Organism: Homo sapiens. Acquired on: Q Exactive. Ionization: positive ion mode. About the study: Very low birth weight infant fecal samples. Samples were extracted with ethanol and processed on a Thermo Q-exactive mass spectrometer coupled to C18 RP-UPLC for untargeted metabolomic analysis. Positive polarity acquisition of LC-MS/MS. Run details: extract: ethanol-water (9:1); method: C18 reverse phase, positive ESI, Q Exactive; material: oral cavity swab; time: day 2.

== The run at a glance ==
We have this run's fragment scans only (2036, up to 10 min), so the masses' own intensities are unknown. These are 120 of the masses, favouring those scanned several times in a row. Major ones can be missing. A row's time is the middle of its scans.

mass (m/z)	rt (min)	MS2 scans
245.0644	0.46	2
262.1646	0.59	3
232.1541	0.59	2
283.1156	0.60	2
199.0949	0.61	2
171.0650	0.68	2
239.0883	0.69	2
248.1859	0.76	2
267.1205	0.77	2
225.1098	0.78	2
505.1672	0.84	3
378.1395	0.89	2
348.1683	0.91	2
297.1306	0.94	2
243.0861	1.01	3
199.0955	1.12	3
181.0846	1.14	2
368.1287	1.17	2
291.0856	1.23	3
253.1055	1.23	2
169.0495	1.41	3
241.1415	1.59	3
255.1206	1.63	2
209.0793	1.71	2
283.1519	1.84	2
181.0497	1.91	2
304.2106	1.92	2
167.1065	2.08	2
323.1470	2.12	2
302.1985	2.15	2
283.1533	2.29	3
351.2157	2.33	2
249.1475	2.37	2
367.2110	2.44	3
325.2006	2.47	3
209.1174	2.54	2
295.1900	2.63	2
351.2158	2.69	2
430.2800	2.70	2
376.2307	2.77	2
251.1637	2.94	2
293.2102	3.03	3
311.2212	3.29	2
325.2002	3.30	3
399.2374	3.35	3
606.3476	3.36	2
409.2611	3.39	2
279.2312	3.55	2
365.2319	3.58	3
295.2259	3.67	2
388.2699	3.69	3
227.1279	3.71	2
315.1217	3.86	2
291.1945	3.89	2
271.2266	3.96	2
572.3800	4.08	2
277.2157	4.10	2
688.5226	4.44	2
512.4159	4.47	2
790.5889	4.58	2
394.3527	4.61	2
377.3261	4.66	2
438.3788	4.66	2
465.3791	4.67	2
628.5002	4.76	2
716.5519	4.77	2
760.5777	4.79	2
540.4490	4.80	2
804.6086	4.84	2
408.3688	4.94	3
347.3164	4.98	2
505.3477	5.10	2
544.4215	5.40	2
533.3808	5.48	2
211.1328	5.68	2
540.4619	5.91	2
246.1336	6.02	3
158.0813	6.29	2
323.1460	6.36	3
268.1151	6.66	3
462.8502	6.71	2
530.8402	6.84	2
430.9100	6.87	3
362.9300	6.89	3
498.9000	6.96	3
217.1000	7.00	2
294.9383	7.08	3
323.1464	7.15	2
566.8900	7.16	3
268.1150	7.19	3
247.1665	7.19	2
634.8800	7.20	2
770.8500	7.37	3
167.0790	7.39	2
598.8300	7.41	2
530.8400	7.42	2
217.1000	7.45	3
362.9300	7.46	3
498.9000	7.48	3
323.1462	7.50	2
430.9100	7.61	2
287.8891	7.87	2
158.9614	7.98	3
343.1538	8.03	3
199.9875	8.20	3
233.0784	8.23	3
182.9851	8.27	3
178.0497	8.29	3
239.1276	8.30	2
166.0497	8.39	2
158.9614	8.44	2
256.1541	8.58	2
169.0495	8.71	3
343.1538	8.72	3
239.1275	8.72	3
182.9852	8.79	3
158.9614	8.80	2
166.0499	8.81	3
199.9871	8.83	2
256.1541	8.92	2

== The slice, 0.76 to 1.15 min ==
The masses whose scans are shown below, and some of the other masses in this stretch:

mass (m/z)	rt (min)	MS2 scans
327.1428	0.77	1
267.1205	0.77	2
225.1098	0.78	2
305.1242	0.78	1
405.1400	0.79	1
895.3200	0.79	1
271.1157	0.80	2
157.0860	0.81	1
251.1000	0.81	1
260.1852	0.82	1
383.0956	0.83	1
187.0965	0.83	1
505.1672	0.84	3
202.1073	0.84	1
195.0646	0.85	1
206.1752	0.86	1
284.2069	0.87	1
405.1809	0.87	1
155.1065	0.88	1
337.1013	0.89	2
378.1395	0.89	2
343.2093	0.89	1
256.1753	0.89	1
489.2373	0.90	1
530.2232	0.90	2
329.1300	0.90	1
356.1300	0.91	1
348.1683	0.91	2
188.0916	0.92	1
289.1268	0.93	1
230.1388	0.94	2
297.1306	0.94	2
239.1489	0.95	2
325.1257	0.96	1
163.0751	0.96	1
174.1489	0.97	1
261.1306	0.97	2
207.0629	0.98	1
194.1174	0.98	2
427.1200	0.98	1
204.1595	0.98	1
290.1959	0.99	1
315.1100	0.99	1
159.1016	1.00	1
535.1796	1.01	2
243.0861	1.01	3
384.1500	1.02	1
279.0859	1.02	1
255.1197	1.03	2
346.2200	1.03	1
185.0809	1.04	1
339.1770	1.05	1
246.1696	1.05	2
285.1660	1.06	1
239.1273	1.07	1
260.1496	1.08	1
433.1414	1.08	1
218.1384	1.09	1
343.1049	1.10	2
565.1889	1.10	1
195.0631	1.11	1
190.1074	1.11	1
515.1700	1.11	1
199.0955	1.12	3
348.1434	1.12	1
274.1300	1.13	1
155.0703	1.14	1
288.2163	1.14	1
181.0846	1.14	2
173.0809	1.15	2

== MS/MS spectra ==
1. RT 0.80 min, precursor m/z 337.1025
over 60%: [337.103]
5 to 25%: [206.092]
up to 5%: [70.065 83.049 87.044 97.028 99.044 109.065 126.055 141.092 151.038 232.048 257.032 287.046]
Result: By mass alone: 87.044 C4H7O2+, 70.065 C4H8N+. Possible markers: 70.065 (proline immonium).

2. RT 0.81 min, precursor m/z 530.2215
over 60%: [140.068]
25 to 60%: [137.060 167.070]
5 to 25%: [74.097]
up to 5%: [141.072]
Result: Ion formula C24H36NO12+; adduct and structure open. This scan alone may not settle the call. Much of the strong signal is not assigned to this ion.

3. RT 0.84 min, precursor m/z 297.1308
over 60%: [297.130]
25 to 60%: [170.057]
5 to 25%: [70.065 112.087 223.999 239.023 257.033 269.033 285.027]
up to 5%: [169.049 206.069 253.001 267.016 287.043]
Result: By mass alone: 70.065 C4H8N+. Possible markers: 70.065 (proline immonium).

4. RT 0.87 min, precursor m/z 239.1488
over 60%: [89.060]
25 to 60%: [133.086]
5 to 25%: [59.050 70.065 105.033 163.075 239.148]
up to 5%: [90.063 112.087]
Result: Ion formula C10H23O6+; adduct and structure open. May be an in-source fragment. Estimated probability 1.00.
Fragment ions: 59.050 C3H7O+; 89.060 C4H9O2+; 105.033 C7H5O+; 239.148 C10H23O6+ precursor

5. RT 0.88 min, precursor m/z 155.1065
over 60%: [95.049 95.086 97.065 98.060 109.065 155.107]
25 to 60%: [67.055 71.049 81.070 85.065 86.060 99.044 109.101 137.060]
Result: Ion C9H15O2+, likely [M+H]+ of C9H14O2; structure open. Estimated probability 0.94.
Fragment ions: 67.055 C5H7+ (loss of C4H8O2); 71.049 C4H7O+ (loss of C5H8O); 81.070 C6H9+ (loss of C3H6O2); 85.065 C5H9O+ (loss of C4H6O); 95.049 C6H7O+ (loss of C3H8O); 95.086 C7H11+ (loss of C2H4O2); 97.065 C6H9O+ (loss of C3H6O); 99.044 C5H7O2+ (loss of C4H8); 109.065 C7H9O+ (loss of C2H6O); 109.101 C8H13+ (loss of CH2O2); 155.107 C9H15O2+ precursor

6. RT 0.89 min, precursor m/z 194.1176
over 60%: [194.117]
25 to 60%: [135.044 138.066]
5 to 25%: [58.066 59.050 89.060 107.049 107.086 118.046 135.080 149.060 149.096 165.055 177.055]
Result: Ion C11H16NO2+, likely [M+H]+ of C11H15NO2; structure open. Estimated probability 0.85.
Fragment ions: 58.066 C3H8N+; 59.050 C3H7O+; 107.049 C7H7O+ (loss of C4H9NO); 107.086 C8H11+ (loss of C3H5NO2); 135.044 C8H7O2+ (loss of C3H9N); 149.060 C9H9O2+ (loss of C2H7N); 149.096 C10H13O+ (loss of CH3NO); 194.117 C11H16NO2+ precursor
Chance of each structure for C11H15NO2 [M+H]+: 3,4-Methylenedioxy-N-methylamphetamine (MDMA), CNC(C)Cc1ccc2c(c1)OCO2 (0.17); 1,3-Benzodioxolylbutanamine, CCC(N)Cc1ccc2c(c1)OCO2 (0.05); other (0.78)

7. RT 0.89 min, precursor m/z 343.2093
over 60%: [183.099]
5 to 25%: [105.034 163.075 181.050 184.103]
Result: Ion formula C16H32NaO6+; adduct and structure open. Estimated probability 0.97.
Fragment ions: 105.034 C7H5O+; 163.075 C10H11O2+; 183.099 C8H16NaO3+

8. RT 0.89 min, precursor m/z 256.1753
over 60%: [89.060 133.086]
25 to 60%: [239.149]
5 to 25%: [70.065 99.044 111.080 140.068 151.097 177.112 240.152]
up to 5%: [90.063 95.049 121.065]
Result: Tentatively pentaethylene glycol, OCCOCCOCCOCCOCCO (C10H22O6, [M+NH4]+). Estimated probability 0.62.
Fragment ions: 89.060 C4H9O2+; 95.049 C6H7O+; 99.044 C5H7O2+; 111.080 C7H11O+; 121.065 C8H9O+; 151.097 C6H15O4+; 177.112 C8H17O4+; 239.149 C10H23O6+ (loss of NH3)
Chance of each structure for C10H22O6 [M+NH4]+: pentaethylene glycol, OCCOCCOCCOCCOCCO (0.62); other (0.38)

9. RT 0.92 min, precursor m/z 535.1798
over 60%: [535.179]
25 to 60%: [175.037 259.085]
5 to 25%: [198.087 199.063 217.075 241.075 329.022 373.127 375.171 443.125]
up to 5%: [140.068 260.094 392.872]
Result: Tentatively O=[N+]([O-])c1cn2c(n1)OC(COc1ccc(N3CCC(OCc4ccc(OC(F)(F)F)cc4)CC3)cc1)C2 (C25H25F3N4O6, [M+H]+). This scan alone may not settle the call. Estimated probability 0.58.
Fragment ions: 140.068 C5H9F3N+; 373.127 C19H16F3N4O+; 535.179 C25H26F3N4O6+ precursor
Chance of each structure for C25H25F3N4O6 [M+H]+: O=[N+]([O-])c1cn2c(n1)OC(COc1ccc(N3CCC(OCc4ccc(OC(F)(F)F)cc4)CC3)cc1)C2 (0.58); other (0.42)

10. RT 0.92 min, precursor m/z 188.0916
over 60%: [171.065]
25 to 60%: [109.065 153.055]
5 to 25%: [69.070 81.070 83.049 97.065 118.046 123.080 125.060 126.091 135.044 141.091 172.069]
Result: Ion C8H14NO4+, likely [M+NH4]+ of C8H10O4; structure open. Estimated probability 0.96.
Fragment ions: 69.070 C5H9+; 81.070 C6H9+; 83.049 C5H7O+; 97.065 C6H9O+ (loss of C2H5NO3); 109.065 C7H9O+ (loss of CH5NO3); 125.060 C7H9O2+ (loss of CH5NO2); 135.044 C8H7O2+ (loss of 2 H2O + NH3); 153.055 C8H9O3+ (loss of H2O + NH3); 171.065 C8H11O4+ (loss of NH3)

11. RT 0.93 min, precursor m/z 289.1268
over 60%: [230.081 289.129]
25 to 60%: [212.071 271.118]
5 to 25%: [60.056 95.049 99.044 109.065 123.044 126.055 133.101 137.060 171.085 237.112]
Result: Losses from the precursor: C6H12O6 to 109.065.

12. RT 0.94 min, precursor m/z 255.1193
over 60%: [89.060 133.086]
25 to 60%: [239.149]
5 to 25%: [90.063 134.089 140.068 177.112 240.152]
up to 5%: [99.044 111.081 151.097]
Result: Tentative composition C11H20NaO5+. This scan alone may not settle the call. Estimated probability 0.71.
Fragment ions: 89.060 C4H9O2+; 99.044 C5H7O2+; 111.081 C7H11O+; 151.097 C6H15O4+; 177.112 C8H17O4+ (loss of C3H3NaO)

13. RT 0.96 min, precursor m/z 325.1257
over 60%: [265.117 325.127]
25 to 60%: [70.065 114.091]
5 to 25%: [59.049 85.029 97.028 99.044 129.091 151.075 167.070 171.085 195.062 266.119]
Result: By mass alone: 85.029 C4H5O2+, 70.065 C4H8N+, 59.049 C3H7O+. Possible markers: 70.065 (proline immonium).

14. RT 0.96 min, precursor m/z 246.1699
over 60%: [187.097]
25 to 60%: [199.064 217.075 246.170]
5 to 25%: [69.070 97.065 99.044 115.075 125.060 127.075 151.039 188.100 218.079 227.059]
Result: Ion C12H24NO4+, likely [M]+ of C12H24NO4; structure open. Estimated probability 0.77.
Fragment ions: 69.070 C5H9+; 97.065 C6H9O+; 99.044 C5H7O2+; 115.075 C6H11O2+; 125.060 C7H9O2+; 127.075 C7H11O2+; 187.097 C9H15O4+ (loss of C3H9N); 246.170 C12H24NO4+ precursor
Chance of each structure for C12H24NO4 [M]+: 2-(6-carboxyhexanoyloxy)ethyl-trimethylazanium, C[N+](C)(C)CCOC(=O)CCCCCC(=O)O (in silico) (0.12); other (0.88)

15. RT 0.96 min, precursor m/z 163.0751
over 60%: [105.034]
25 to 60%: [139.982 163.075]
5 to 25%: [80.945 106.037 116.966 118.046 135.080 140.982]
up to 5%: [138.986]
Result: Ion formula C10H11O2+; adduct and structure open. May be an in-source fragment. Estimated probability 0.95.
Fragment ions: 105.034 C7H5O+ (loss of C3H6O); 163.075 C10H11O2+ precursor

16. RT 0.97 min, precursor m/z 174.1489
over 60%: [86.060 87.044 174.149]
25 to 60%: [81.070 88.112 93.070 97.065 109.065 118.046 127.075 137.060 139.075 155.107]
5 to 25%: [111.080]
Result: Ion C9H20NO2+, likely [M+H]+ of C9H19NO2; structure open. Estimated probability 0.98.
Fragment ions: 81.070 C6H9+; 86.060 C4H8NO+ (loss of C5H12O); 87.044 C4H7O2+ (loss of C5H13N); 88.112 C5H14N+ (loss of C4H6O2); 93.070 C7H9+; 97.065 C6H9O+; 111.080 C7H11O+; 174.149 C9H20NO2+ precursor
Chance of each structure for C9H19NO2 [M+H]+: 4-(pentan-2-ylamino)butanoic acid, CCCC(C)NCCCC(=O)O (0.10); 4-(pentylamino)butanoic acid, CCCCCNCCCC(=O)O (0.08); 4-(2-methylbutylamino)butanoic acid, CCC(C)CNCCCC(=O)O (0.05); other (0.77)

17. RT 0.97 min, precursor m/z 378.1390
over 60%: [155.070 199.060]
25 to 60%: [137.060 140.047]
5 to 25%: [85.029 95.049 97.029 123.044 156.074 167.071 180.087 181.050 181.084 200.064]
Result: [M+NH4]+ of C15H20O10: Glucosyringic acid, COc1cc(C(=O)O)cc(OC)c1OC1OC(CO)C(O)C(O)C1O, or an isomer much like it. Estimated probability 0.93.
Fragment ions: 85.029 C4H5O2+; 95.049 C6H7O+; 97.029 C5H5O2+; 123.044 C7H7O2+; 137.060 C8H9O2+; 140.047 C7H8O3+•; 155.070 C8H11O3+; 167.071 C9H11O3+; 180.087 C6H14NO5+; 181.050 C9H9O4+; 199.060 C9H11O5+
Chance of each structure for C15H20O10 [M+NH4]+: Glucosyringic acid, COc1cc(C(=O)O)cc(OC)c1OC1OC(CO)C(O)C(O)C1O (0.40); Benzoic acid + 1O, 2MeO, O-Hex, COc1cc(C(=O)OC2OC(CO)C(O)C(O)C2O)cc(OC)c1O (0.12); other (0.48)

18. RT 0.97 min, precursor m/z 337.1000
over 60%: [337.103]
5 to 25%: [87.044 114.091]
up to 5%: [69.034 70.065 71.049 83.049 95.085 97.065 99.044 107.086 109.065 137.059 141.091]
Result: By mass alone: 107.086 C8H11+, 97.065 C6H9O+, 95.085 C7H11+, 87.044 C4H7O2+, 71.049 C4H7O+, 70.065 C4H8N+, 69.034 C4H5O+. Possible markers: 70.065 (proline immonium).

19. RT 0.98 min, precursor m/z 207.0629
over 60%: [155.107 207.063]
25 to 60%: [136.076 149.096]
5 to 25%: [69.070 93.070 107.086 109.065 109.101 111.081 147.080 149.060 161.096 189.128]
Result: Tentative composition C9H12NaO4+. Much of the strong signal is not assigned to this ion.

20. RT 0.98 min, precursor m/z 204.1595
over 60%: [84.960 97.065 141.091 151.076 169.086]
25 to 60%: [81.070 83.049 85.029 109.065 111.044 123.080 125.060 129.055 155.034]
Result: Unknown.

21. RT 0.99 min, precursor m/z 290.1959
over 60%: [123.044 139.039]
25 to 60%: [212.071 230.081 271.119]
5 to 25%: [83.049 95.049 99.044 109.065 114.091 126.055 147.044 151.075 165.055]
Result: Tentative composition C14H28NO5+. This scan alone may not settle the call. Estimated probability 0.90.
Fragment ions: 83.049 C5H7O+; 95.049 C6H7O+; 99.044 C5H7O2+; 109.065 C7H9O+; 123.044 C7H7O2+; 139.039 C7H7O3+; 147.044 C9H7O2+; 151.075 C9H11O2+

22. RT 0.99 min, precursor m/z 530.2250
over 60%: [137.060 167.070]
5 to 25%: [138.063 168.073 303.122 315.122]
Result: Ion C24H36NO12+, likely [M+NH4]+ of C24H32O12; structure open. Estimated probability 0.99.
Fragment ions: 137.060 C8H9O2+; 167.070 C9H11O3+; 303.122 C17H19O5+

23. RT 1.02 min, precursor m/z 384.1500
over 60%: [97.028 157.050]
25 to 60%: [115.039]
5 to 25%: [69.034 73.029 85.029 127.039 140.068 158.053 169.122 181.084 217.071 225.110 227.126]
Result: Ion C14H26NO11+, likely [M+NH4]+ of C14H22O11; structure open. Estimated probability 0.97.
Fragment ions: 69.034 C4H5O+; 73.029 C3H5O2+; 85.029 C4H5O2+; 97.028 C5H5O2+; 115.039 C5H7O3+; 127.039 C6H7O3+; 157.050 C7H9O4+; 169.122 C10H17O2+; 217.071 C9H13O6+

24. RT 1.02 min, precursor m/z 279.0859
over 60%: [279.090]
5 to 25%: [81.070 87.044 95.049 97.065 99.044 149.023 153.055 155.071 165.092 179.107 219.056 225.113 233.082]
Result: Losses from the precursor: CH2O2 to 233.082. By mass alone: 87.044 C4H7O2+, 81.070 C6H9+.

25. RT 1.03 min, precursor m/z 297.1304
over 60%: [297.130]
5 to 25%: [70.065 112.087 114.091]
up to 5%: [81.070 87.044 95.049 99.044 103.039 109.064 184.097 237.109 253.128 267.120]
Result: Losses from the precursor: CH2O to 267.120, C2H4O2 to 237.109. By mass alone: 103.039 C4H7O3+, 87.044 C4H7O2+, 81.070 C6H9+, 70.065 C4H8N+. Possible markers: 70.065 (proline immonium).

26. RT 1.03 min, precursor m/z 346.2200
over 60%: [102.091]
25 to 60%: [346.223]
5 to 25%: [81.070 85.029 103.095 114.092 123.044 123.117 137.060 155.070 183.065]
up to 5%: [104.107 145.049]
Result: Tentative composition C17H32NO6+. Estimated probability 0.53.
Fragment ions: 81.070 C6H9+; 85.029 C4H5O2+; 102.091 C5H12NO+; 104.107 C5H14NO+; 114.092 C6H12NO+; 123.044 C7H7O2+; 123.117 C9H15+; 137.060 C8H9O2+; 145.049 C6H9O4+; 155.070 C8H11O3+; 183.065 C9H11O4+; 346.223 C17H32NO6+ precursor

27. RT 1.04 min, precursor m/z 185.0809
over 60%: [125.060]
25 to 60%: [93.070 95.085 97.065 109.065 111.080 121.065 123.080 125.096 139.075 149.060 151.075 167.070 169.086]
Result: Level 4: C9H12O4 | [M+H]+.
Fragment ions: 93.070 C7H9+ (loss of C2H4O4); 95.085 C7H11+ (loss of C2H2O4); 97.065 C6H9O+ (loss of C3H4O3); 109.065 C7H9O+ (loss of C2H4O3); 111.080 C7H11O+ (loss of C2H2O3); 121.065 C8H9O+ (loss of CH2O2 + H2O); 125.060 C7H9O2+ (loss of C2H4O2); 139.075 C8H11O2+ (loss of CH2O2); 149.060 C9H9O2+ (loss of 2 H2O); 167.070 C9H11O3+ (loss of H2O)

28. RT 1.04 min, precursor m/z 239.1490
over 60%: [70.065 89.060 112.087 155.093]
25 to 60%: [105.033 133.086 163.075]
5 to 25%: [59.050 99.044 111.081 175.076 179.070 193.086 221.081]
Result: Elutes with scan 8, and together they fit one molecule, C10H22O6, as [M+NH4]+ there and [M+H]+ here. From this scan alone: By mass alone: 89.060 C4H9O2+, 70.065 C4H8N+, 59.050 C3H7O+. Possible markers: 89.060 (polyethylene glycol unit), 70.065 (proline immonium).

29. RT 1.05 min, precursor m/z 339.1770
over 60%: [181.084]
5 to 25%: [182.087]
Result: Tentative composition C16H28NaO6+. Estimated probability 0.64.
Fragment ions: 181.084 C8H14NaO3+

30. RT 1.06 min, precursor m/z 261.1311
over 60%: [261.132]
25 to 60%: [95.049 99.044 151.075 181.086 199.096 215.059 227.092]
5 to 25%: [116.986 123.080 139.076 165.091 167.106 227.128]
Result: Elutes with scan 8, and together they fit one molecule, C10H22O6, as [M+NH4]+ there and [M+Na]+ here. So this ion is probably C10H22NaO6+.

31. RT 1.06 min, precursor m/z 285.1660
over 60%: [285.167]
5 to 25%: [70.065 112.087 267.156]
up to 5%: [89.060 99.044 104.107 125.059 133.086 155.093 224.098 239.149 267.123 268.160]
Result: Losses from the precursor: H2O to 267.156. By mass alone: 104.107 C5H14NO+, 89.060 C4H9O2+, 70.065 C4H8N+. Possible markers: 70.065 (proline immonium).

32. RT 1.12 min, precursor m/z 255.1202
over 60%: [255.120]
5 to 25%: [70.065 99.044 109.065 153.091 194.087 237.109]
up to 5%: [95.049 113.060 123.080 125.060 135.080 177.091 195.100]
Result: Losses from the precursor: H2O to 237.109, C2H4O2 to 195.100. By mass alone: 70.065 C4H8N+. Possible markers: 70.065 (proline immonium).

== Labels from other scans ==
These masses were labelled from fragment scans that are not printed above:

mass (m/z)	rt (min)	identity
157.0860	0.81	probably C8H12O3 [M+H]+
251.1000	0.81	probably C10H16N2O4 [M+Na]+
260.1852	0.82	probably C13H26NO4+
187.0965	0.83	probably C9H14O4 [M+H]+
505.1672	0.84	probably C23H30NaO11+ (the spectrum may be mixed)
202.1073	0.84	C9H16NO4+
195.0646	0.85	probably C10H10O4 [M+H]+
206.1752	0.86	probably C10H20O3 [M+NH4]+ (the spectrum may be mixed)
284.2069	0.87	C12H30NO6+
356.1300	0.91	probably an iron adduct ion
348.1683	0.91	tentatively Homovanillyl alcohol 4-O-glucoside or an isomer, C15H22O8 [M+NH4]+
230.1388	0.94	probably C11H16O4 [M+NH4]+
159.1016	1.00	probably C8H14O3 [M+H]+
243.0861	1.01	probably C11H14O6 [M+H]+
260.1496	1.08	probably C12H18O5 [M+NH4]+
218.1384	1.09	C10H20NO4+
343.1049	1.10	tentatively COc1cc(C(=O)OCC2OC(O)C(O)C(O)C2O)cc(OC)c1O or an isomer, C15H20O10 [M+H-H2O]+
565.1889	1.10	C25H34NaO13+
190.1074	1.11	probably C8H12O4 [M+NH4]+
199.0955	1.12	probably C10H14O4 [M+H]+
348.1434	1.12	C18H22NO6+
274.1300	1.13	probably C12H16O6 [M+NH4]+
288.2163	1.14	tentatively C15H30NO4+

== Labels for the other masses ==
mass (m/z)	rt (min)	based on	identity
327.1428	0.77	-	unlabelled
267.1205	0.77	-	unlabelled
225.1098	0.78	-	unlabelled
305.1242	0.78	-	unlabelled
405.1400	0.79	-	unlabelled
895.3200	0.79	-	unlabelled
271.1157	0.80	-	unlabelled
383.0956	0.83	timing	probably [M+Na]+ of the molecule that gives 378.1395 (Glucosyringic acid or an isomer)
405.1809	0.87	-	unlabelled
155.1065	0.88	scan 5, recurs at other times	probably C9H14O2 [M+H]+ (perhaps background, or a peak's tail)
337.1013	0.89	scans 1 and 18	unlabelled
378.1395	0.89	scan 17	Glucosyringic acid or an isomer, C15H20O10 [M+NH4]+
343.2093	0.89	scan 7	C16H32NaO6+
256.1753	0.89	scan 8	tentatively pentaethylene glycol, C10H22O6 [M+NH4]+, usually a lab contaminant
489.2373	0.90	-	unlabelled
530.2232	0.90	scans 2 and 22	probably C24H32O12 [M+NH4]+
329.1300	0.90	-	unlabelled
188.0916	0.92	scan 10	probably C8H10O4 [M+NH4]+
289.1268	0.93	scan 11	unlabelled
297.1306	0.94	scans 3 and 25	unlabelled
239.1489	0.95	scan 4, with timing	probably [M+H]+ of the molecule that gives 256.1753 (tentatively pentaethylene glycol), usually a lab contaminant
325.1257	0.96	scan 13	unlabelled
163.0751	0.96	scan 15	C10H11O2+
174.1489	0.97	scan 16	probably C9H19NO2 [M+H]+
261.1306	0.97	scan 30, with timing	probably [M+Na]+ of the molecule that gives 256.1753 (tentatively pentaethylene glycol), usually a lab contaminant
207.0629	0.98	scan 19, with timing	probably [M+Na]+ of the molecule that gives 185.0809 (C9H12O4)
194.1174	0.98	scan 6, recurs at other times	probably C11H15NO2 [M+H]+ (perhaps background, or a peak's tail)
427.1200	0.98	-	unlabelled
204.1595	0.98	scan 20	unlabelled
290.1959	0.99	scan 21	tentatively C14H28NO5+
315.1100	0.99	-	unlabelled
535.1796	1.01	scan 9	tentatively O=[N+]([O-])c1cn2c(n1)OC(COc1ccc(N3CCC(OCc4ccc(OC(F)(F)F)cc4)CC3)cc1)C2, C25H25F3N4O6 [M+H]+
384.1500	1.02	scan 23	probably C14H22O11 [M+NH4]+
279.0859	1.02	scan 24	unlabelled
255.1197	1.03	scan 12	tentatively C11H20NaO5+
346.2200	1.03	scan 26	tentatively C17H32NO6+
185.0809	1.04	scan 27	probably C9H12O4 [M+H]+
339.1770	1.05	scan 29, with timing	probably [2M+Na]+ of the molecule that gives 159.1016 (C8H14O3)
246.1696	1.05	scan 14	probably C12H24NO4 [M]+
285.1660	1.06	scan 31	unlabelled
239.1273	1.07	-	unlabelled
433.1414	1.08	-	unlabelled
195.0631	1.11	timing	probably [M+Na]+ of the molecule that gives 190.1074 (C8H12O4)
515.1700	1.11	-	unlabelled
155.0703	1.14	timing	probably [M+H-H2O]+ of the molecule that gives 190.1074 (C8H12O4)
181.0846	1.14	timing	probably [M+H-H2O]+ of the molecule that gives 199.0955 (C10H14O4)
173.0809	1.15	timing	probably [M+H]+ of the molecule that gives 190.1074 (C8H12O4)

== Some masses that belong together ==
- At 0.89 min, 2 masses probably come from one molecule, Glucosyringic acid or an isomer (C15H20O10): 378.1395 [M+NH4]+ and 383.0956 [M+Na]+.
- At 0.89 min, 3 masses probably come from one molecule, tentatively pentaethylene glycol (C10H22O6), usually a lab contaminant: 256.1753 [M+NH4]+, 239.1489 [M+H]+ and 261.1306 [M+Na]+.
- At 1.00 min, 2 masses probably come from one molecule, C8H14O3: 159.1016 [M+H]+ and 339.1770 [2M+Na]+.
- At 1.04 min, 2 masses probably come from one molecule, C9H12O4: 185.0809 [M+H]+ and 207.0629 [M+Na]+.
- At 1.11 min, 4 masses probably come from one molecule, C8H12O4: 190.1074 [M+NH4]+, 173.0809 [M+H]+, 195.0631 [M+Na]+ and 155.0703 [M+H-H2O]+.
- At 1.12 min, 2 masses probably come from one molecule, C10H14O4: 199.0955 [M+H]+ and 181.0846 [M+H-H2O]+.